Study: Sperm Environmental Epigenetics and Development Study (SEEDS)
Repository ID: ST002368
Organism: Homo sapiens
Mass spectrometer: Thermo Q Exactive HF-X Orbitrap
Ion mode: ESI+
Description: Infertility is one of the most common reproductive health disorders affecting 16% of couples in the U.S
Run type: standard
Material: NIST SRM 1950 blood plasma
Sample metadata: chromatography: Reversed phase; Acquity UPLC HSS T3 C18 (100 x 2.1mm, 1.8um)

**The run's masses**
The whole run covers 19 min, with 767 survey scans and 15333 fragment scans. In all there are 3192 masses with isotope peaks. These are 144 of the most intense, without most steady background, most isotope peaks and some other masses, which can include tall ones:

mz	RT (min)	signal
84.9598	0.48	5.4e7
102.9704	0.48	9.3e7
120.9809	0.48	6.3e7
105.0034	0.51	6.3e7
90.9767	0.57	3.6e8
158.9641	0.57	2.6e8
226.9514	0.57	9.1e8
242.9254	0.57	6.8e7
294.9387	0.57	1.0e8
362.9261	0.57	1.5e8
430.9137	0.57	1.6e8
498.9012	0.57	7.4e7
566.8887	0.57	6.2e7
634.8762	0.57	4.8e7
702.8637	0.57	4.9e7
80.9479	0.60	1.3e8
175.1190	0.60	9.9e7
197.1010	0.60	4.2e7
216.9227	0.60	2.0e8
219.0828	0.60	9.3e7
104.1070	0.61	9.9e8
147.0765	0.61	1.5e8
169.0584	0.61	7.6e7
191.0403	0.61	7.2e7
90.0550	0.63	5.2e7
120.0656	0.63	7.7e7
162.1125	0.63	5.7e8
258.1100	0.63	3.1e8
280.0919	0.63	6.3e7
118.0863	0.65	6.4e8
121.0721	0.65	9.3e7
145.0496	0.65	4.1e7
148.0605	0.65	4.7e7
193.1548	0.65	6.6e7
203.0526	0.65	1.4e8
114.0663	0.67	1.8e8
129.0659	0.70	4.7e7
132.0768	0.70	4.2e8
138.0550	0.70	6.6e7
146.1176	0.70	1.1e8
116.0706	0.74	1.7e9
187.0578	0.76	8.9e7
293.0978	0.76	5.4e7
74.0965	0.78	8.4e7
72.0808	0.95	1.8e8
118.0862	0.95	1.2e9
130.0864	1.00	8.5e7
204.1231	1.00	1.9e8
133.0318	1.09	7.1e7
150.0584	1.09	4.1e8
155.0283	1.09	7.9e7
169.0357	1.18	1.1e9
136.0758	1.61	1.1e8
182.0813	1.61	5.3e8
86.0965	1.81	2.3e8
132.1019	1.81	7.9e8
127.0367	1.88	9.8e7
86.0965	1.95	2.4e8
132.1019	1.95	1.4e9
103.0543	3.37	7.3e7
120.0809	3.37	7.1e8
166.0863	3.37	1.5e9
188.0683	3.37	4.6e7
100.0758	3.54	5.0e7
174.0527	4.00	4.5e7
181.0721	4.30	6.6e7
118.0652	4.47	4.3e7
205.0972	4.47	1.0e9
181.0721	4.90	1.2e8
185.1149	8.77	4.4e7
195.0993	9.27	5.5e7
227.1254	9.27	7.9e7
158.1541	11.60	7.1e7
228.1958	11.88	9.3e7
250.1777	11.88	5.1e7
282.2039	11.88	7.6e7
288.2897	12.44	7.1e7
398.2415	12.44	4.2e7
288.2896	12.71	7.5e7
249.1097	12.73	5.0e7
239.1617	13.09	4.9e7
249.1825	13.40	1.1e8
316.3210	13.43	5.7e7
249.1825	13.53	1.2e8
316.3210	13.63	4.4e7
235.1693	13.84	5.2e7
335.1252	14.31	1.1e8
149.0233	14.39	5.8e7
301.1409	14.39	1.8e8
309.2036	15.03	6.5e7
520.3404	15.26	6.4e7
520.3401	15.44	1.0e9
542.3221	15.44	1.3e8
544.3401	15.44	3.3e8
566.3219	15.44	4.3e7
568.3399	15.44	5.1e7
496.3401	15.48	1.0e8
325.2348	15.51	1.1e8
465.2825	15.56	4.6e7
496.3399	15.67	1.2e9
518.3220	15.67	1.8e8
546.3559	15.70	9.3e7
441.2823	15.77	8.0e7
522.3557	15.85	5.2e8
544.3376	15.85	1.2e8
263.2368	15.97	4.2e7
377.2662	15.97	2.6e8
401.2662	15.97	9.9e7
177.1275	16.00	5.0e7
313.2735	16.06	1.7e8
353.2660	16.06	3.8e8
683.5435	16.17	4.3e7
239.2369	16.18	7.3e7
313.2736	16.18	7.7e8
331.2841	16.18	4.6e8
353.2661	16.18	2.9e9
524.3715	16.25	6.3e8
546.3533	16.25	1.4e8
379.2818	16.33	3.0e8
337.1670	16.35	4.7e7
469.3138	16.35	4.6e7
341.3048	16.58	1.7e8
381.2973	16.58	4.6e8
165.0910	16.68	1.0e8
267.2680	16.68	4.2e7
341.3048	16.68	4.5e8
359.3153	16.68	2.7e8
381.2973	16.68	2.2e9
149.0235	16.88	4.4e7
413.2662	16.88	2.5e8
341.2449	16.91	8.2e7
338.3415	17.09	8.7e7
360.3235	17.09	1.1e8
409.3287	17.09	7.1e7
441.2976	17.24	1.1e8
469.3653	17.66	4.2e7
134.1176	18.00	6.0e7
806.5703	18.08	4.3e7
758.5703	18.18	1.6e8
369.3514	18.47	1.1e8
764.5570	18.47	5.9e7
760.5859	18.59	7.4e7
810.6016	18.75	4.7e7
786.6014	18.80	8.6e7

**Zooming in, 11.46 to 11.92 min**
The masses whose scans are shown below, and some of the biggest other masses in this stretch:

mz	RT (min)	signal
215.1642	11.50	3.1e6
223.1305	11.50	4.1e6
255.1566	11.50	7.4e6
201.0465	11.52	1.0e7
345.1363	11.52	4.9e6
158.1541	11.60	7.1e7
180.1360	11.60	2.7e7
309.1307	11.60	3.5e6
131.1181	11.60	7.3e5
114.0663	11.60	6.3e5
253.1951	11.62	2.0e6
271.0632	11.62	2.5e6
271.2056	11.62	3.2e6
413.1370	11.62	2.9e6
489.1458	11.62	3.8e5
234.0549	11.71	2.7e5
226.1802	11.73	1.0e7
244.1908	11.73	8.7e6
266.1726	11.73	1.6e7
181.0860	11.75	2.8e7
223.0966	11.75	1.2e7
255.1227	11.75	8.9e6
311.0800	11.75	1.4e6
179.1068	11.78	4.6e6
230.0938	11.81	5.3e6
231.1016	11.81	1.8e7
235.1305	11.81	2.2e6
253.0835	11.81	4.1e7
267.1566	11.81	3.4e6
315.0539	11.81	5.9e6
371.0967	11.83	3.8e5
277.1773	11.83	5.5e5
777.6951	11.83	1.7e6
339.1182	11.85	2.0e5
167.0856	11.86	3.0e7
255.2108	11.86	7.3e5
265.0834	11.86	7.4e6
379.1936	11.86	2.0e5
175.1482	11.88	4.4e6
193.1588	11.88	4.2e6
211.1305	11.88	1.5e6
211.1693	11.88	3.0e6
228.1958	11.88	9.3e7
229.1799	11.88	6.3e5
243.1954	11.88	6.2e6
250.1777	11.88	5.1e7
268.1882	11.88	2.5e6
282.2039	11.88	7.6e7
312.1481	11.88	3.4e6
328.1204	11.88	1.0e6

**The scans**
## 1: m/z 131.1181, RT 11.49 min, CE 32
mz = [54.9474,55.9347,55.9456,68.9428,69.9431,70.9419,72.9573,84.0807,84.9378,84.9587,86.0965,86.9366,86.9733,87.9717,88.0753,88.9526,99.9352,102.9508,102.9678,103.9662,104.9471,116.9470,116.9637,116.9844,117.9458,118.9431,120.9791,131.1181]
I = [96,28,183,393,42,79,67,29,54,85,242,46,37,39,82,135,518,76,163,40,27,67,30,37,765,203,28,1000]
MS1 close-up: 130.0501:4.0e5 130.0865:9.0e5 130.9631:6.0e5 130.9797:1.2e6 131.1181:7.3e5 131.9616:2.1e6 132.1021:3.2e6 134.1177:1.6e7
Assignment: Reads as inorganic or metal-containing ion. Confidence 0.80. The spectrum may be mixed.

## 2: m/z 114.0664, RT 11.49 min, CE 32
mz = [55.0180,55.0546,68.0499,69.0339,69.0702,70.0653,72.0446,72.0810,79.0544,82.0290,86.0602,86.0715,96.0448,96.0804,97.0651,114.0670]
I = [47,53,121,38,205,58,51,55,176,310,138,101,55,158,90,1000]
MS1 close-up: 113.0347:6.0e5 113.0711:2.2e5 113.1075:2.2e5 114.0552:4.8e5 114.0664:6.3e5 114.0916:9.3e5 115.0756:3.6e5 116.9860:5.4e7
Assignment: The ion is C4H8N3O+. The spectrum may be mixed.

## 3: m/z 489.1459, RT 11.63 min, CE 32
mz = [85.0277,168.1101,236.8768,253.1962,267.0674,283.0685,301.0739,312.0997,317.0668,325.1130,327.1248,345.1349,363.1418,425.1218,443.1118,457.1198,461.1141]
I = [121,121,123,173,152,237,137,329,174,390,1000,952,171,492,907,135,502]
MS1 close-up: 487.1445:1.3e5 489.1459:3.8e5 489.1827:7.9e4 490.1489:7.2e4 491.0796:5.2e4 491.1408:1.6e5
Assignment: Neutral losses: C2H4 to 461.1141, CH4O to 457.1198.

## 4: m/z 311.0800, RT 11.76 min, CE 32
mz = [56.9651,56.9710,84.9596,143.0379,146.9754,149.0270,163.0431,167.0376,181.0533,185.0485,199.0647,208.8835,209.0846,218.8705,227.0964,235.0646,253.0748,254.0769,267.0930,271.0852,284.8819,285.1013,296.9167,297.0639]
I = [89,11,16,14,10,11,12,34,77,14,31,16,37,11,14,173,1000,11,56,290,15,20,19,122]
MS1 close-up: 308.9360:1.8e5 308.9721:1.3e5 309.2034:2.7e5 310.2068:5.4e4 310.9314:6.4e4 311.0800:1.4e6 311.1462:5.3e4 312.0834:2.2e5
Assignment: Reads as metal adduct ion. Confidence 0.79.

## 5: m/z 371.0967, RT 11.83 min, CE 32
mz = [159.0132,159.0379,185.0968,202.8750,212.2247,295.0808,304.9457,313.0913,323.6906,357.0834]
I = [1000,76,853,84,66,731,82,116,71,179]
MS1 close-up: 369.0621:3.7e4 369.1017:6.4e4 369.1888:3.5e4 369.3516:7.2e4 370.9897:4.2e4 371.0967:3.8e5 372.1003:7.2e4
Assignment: Formula candidates: C16H19O10+, score 0.71. If right, neutral C16H18O10, [M+H]+. Under C16H19O10+: peaks explained: 313.0913 C14H17O8+, 295.0808 C14H15O7+, 185.0968 C13H13O+.

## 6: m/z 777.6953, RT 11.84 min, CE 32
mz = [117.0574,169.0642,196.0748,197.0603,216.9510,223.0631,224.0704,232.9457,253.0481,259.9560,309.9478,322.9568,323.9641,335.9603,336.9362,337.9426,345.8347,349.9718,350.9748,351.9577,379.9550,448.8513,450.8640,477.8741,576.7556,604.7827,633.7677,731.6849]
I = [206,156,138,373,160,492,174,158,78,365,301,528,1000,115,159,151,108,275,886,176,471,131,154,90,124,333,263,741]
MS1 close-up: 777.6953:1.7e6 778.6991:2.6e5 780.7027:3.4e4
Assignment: The ion is C47H94NaO6+. Much of the strong signal is not assigned to this ion.

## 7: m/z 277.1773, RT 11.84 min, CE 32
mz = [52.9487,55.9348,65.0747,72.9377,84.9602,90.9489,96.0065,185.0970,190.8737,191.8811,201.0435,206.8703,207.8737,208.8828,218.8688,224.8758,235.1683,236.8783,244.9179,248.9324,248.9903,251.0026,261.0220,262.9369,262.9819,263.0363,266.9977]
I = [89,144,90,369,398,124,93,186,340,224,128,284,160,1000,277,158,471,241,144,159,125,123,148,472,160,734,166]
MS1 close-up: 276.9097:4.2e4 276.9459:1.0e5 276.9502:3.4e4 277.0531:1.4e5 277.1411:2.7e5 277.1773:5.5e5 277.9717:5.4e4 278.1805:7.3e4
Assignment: Reads as inorganic or metal-containing ion. Confidence 0.80. The spectrum may be mixed.

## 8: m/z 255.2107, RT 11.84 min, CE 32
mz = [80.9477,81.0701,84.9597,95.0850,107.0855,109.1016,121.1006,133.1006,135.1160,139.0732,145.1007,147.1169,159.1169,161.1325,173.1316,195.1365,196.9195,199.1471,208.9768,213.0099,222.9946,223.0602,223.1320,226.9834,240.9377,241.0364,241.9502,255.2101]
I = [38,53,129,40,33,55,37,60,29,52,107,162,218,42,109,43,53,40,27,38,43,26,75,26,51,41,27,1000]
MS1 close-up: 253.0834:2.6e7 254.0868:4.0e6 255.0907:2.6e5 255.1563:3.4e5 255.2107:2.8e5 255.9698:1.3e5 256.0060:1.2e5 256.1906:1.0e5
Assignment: C19H27+; most likely C19H30O2 as [M+H-2H2O]+. No structure assigned. Confidence 0.72. The spectrum may be mixed.
Ranked candidates for C19H30O2 [M+H-2H2O]+: CC12CCC3C(CCC4CC(O)CCC43C)C1=CCC2O, p=0.12 | something else, p=0.88
Peak formulas, by exact mass: 81.0701 C6H9+ | 95.0850 C7H11+ | 107.0855 C8H11+ | 109.1016 C8H13+ | 121.1006 C9H13+ | 133.1006 C10H13+ | 135.1160 C10H15+ | 145.1007 C11H13+ | 147.1169 C11H15+ | 159.1169 C12H15+ loss of C7H12 | 161.1325 C12H17+ loss of C7H10 | 255.2101 precursor

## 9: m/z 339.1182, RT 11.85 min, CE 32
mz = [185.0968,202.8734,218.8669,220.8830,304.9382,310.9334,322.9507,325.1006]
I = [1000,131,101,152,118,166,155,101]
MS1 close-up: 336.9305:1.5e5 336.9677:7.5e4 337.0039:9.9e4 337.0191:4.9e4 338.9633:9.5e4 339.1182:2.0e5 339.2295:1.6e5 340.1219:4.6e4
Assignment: Formula candidates: C15H19N2O7+, score 0.11. The spectrum may be mixed.

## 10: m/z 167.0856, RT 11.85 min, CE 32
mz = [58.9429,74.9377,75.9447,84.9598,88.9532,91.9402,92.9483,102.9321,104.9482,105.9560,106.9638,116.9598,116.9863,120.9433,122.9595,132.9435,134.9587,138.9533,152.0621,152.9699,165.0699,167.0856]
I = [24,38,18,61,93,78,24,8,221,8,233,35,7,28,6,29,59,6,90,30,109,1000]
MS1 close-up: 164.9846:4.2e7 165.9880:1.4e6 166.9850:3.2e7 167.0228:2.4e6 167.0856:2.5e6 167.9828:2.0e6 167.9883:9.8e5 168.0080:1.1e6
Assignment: Reads as inorganic or metal-containing ion. Confidence 0.80. The spectrum may be mixed.

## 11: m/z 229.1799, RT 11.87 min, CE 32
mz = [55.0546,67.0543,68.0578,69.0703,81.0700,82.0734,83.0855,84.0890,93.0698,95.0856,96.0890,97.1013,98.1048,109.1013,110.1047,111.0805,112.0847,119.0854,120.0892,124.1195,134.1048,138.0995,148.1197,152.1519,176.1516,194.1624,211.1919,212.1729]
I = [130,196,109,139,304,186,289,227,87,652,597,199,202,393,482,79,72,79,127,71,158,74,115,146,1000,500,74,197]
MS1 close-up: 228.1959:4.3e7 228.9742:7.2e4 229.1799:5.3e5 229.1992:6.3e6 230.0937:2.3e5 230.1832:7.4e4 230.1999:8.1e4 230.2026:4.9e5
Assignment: C13H25O3+; most likely C13H24O3 as [M+H]+. No structure assigned. Much of the strong signal is not assigned to this ion. The spectrum may be mixed.

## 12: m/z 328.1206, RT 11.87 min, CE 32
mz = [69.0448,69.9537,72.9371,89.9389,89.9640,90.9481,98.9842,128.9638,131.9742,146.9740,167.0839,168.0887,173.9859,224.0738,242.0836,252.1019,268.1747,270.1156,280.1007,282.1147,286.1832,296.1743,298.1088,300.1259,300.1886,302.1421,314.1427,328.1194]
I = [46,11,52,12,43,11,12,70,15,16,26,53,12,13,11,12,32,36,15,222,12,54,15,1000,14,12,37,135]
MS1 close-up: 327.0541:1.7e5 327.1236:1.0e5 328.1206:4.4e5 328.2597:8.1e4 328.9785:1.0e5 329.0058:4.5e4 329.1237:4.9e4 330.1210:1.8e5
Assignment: Neutral losses: CO to 300.1259, CH2O2 to 282.1147.

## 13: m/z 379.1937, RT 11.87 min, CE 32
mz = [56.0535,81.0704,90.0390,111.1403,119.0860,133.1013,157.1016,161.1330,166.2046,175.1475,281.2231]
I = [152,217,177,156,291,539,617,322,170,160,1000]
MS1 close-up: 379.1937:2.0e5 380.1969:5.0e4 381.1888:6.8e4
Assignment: Low-mass fragments fit 161.1330 C12H17+, 157.1016 C12H13+, 133.1013 C10H13+, 119.0860 C9H11+, 81.0704 C6H9+.

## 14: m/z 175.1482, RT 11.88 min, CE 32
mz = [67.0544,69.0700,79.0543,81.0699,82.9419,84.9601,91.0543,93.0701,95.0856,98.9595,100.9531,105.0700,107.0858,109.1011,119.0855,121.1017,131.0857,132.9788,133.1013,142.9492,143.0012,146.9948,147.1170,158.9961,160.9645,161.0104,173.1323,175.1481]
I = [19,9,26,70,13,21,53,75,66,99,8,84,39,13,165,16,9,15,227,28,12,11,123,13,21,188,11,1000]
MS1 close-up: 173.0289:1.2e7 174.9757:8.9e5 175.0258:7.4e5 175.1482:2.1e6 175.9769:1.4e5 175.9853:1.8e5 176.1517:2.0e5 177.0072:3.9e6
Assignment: The ion is C13H19+. Confidence 0.99.
Peak formulas, by exact mass: 67.0544 C5H7+ | 79.0543 C6H7+ loss of C7H12 | 81.0699 C6H9+ loss of C7H10 | 91.0543 C7H7+ loss of C6H12 | 93.0701 C7H9+ loss of C6H10 | 95.0856 C7H11+ loss of C6H8 | 105.0700 C8H9+ loss of C5H10 | 107.0858 C8H11+ loss of C5H8 | 109.1011 C8H13+ loss of C5H6 | 119.0855 C9H11+ loss of C4H8 | 121.1017 C9H13+ loss of C4H6 | 131.0857 C10H11+ loss of C3H8 | 133.1013 C10H13+ loss of C3H6 | 147.1170 C11H15+ loss of C2H4 | 175.1481 precursor

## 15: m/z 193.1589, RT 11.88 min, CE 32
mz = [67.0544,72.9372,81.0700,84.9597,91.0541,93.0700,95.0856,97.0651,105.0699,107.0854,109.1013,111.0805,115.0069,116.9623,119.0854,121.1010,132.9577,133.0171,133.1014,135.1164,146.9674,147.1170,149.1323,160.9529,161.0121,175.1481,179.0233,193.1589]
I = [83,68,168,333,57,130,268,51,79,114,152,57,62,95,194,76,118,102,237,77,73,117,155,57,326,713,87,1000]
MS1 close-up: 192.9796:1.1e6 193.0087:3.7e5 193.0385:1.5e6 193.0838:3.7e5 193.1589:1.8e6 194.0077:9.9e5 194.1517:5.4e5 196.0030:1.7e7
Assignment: The ion is C13H21O+. Confidence 0.94.
Peak formulas, by exact mass: 67.0544 C5H7+ | 81.0700 C6H9+ | 91.0541 C7H7+ | 93.0700 C7H9+ | 95.0856 C7H11+ loss of C6H10O | 97.0651 C6H9O+ loss of C7H12 | 105.0699 C8H9+ loss of C5H12O | 107.0854 C8H11+ loss of C5H10O | 109.1013 C8H13+ loss of C5H8O | 111.0805 C7H11O+ loss of C6H10 | 119.0854 C9H11+ loss of C4H10O | 121.1010 C9H13+ loss of C4H8O | 133.1014 C10H13+ loss of C3H8O | 135.1164 C10H15+ loss of C3H6O | 147.1170 C11H15+ loss of C2H6O | 149.1323 C11H17+ loss of C2H4O | 175.1481 C13H19+ loss of H2O | 193.1589 precursor

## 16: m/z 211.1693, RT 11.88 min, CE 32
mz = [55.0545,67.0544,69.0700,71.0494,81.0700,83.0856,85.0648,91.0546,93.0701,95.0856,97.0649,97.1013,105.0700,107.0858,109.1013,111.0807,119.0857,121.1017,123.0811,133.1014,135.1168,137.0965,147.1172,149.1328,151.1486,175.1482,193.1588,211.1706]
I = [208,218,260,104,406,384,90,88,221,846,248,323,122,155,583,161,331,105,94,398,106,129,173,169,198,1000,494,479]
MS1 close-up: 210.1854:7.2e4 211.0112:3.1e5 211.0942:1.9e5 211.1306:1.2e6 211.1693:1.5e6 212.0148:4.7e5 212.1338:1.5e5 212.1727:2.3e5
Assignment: The ion is C13H23O2+. Confidence 1.00.
Peak formulas, by exact mass: 55.0545 C4H7+ | 67.0544 C5H7+ | 69.0700 C5H9+ | 71.0494 C4H7O+ | 81.0700 C6H9+ | 83.0856 C6H11+ | 85.0648 C5H9O+ | 91.0546 C7H7+ | 93.0701 C7H9+ | 95.0856 C7H11+ | 97.0649 C6H9O+ | 97.1013 C7H13+ | 105.0700 C8H9+ | 107.0858 C8H11+ | 109.1013 C8H13+ | 111.0807 C7H11O+ | 121.1017 C9H13+ loss of C4H10O2 | 123.0811 C8H11O+ loss of C5H12O | 133.1014 C10H13+ | 135.1168 C10H15+ loss of C3H8O2 | 137.0965 C9H13O+ loss of C4H10O | 147.1172 C11H15+ | 149.1328 C11H17+ loss of C2H6O2 | 151.1486 C11H19+ loss of C2H4O2 | 175.1482 C13H19+ loss of 2 H2O | 193.1588 C13H21O+ loss of H2O | 211.1706 precursor

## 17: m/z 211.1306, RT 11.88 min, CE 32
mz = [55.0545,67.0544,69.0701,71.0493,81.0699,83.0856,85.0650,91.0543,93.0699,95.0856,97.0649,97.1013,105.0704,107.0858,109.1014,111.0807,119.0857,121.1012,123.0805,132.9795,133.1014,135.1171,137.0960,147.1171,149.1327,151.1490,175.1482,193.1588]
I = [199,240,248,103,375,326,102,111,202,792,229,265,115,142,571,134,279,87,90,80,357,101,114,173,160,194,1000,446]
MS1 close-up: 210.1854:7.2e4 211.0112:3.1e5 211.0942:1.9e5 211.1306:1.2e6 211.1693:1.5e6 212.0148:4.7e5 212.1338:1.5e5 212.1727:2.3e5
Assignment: Tentative composition C10H20NaO3+. Confidence 0.88. The spectrum may be mixed.
Ranked candidates for C10H20O3 [M+Na]+: 3-Hydroxydecanoic acid, CCCCCCCC(O)CC(=O)O, p=0.08 | 10-Hydroxydecanoic acid, O=C(O)CCCCCCCCCO, p=0.06 | 2-hydroxydecanoic acid, CCCCCCCCC(O)C(=O)O, p=0.04 | something else, p=0.82
Peak formulas, by exact mass: 55.0545 C4H7+ | 67.0544 C5H7+ | 69.0701 C5H9+ | 71.0493 C4H7O+ | 81.0699 C6H9+ | 83.0856 C6H11+ | 85.0650 C5H9O+ | 91.0543 C7H7+ | 93.0699 C7H9+ | 95.0856 C7H11+ | 97.0649 C6H9O+ | 97.1013 C7H13+ | 105.0704 C8H9+ | 107.0858 C8H11+ | 109.1014 C8H13+ | 111.0807 C7H11O+ | 119.0857 C9H11+ | 121.1012 C9H13+ | 123.0805 C8H11O+ | 133.1014 C10H13+ | 135.1171 C10H15+ | 137.0960 C9H13O+

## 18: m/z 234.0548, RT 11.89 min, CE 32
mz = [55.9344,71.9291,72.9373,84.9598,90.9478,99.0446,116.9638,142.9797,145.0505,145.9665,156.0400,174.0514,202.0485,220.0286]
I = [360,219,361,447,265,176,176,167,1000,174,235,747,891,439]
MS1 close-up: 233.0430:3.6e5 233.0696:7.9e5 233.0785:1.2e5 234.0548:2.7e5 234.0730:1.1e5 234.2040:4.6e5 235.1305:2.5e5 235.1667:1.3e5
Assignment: Low-mass fragments fit 145.0505 C7H5N4+, 99.0446 C5H7O2+. The spectrum may be mixed.

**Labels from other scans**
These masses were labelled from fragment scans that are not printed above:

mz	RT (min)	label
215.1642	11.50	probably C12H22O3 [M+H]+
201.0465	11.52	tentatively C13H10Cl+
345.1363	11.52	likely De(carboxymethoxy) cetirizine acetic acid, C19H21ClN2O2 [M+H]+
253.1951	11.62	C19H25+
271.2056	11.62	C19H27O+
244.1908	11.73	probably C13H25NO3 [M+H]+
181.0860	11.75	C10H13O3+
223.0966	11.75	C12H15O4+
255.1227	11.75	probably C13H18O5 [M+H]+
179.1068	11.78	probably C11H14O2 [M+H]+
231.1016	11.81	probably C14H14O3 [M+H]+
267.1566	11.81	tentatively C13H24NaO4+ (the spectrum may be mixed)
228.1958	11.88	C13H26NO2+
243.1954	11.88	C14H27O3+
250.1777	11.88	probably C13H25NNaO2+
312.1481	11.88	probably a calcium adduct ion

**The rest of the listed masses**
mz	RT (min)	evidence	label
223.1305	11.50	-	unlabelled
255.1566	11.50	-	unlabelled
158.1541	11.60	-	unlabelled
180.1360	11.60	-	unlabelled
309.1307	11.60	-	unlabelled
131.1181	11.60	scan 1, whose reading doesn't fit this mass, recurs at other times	unlabelled (perhaps background, or a peak's tail)
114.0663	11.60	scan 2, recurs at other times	probably C4H8N3O+ (the spectrum may be mixed) (perhaps background, or a peak's tail)
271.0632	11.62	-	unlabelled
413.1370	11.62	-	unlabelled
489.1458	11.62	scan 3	unlabelled
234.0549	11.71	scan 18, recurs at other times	unlabelled (perhaps background, or a peak's tail)
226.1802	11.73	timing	probably [M+H-H2O]+ of the molecule that gives 244.1908 (C13H25NO3)
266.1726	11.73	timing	probably [M+Na]+ of the molecule that gives 244.1908 (C13H25NO3)
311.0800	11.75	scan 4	probably a metal adduct ion
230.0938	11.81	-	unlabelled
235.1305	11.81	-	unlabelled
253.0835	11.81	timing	probably [M+Na]+ of the molecule that gives 231.1016 (C14H14O3)
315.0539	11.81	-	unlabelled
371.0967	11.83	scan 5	unlabelled
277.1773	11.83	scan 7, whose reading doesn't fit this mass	unlabelled
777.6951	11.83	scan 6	probably C47H94NaO6+ (the spectrum may be mixed)
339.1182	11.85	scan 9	unlabelled
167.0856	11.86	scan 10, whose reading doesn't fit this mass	unlabelled
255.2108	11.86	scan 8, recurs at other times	probably C19H30O2 [M+H-2H2O]+ (the spectrum may be mixed) (perhaps background, or a peak's tail)
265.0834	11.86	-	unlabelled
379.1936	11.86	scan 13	unlabelled
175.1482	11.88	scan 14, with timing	probably [M+H-2H2O]+ of the molecule that gives 228.1958 (C13H22O2)
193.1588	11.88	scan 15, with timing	probably [M+H-H2O]+ of the molecule that gives 228.1958 (C13H22O2)
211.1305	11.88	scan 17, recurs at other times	tentatively C10H20NaO3+ (the spectrum may be mixed) (perhaps background, or a peak's tail)
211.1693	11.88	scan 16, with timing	probably [M+H]+ of the molecule that gives 228.1958 (C13H22O2)
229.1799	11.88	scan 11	probably C13H24O3 [M+H]+ (the spectrum may be mixed)
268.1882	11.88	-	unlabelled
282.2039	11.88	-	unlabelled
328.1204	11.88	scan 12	unlabelled

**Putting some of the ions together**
- At 11.73 min, 3 masses probably come from one molecule, C13H25NO3: 244.1908 [M+H]+, 266.1726 [M+Na]+ and 226.1802 [M+H-H2O]+.
- At 11.81 min, 2 masses probably come from one molecule, C14H14O3: 231.1016 [M+H]+ and 253.0835 [M+Na]+.
- At 11.88 min, 4 masses probably come from one molecule, C13H22O2: 228.1958 [M+NH4]+, 211.1693 [M+H]+, 193.1588 [M+H-H2O]+ and 175.1482 [M+H-2H2O]+.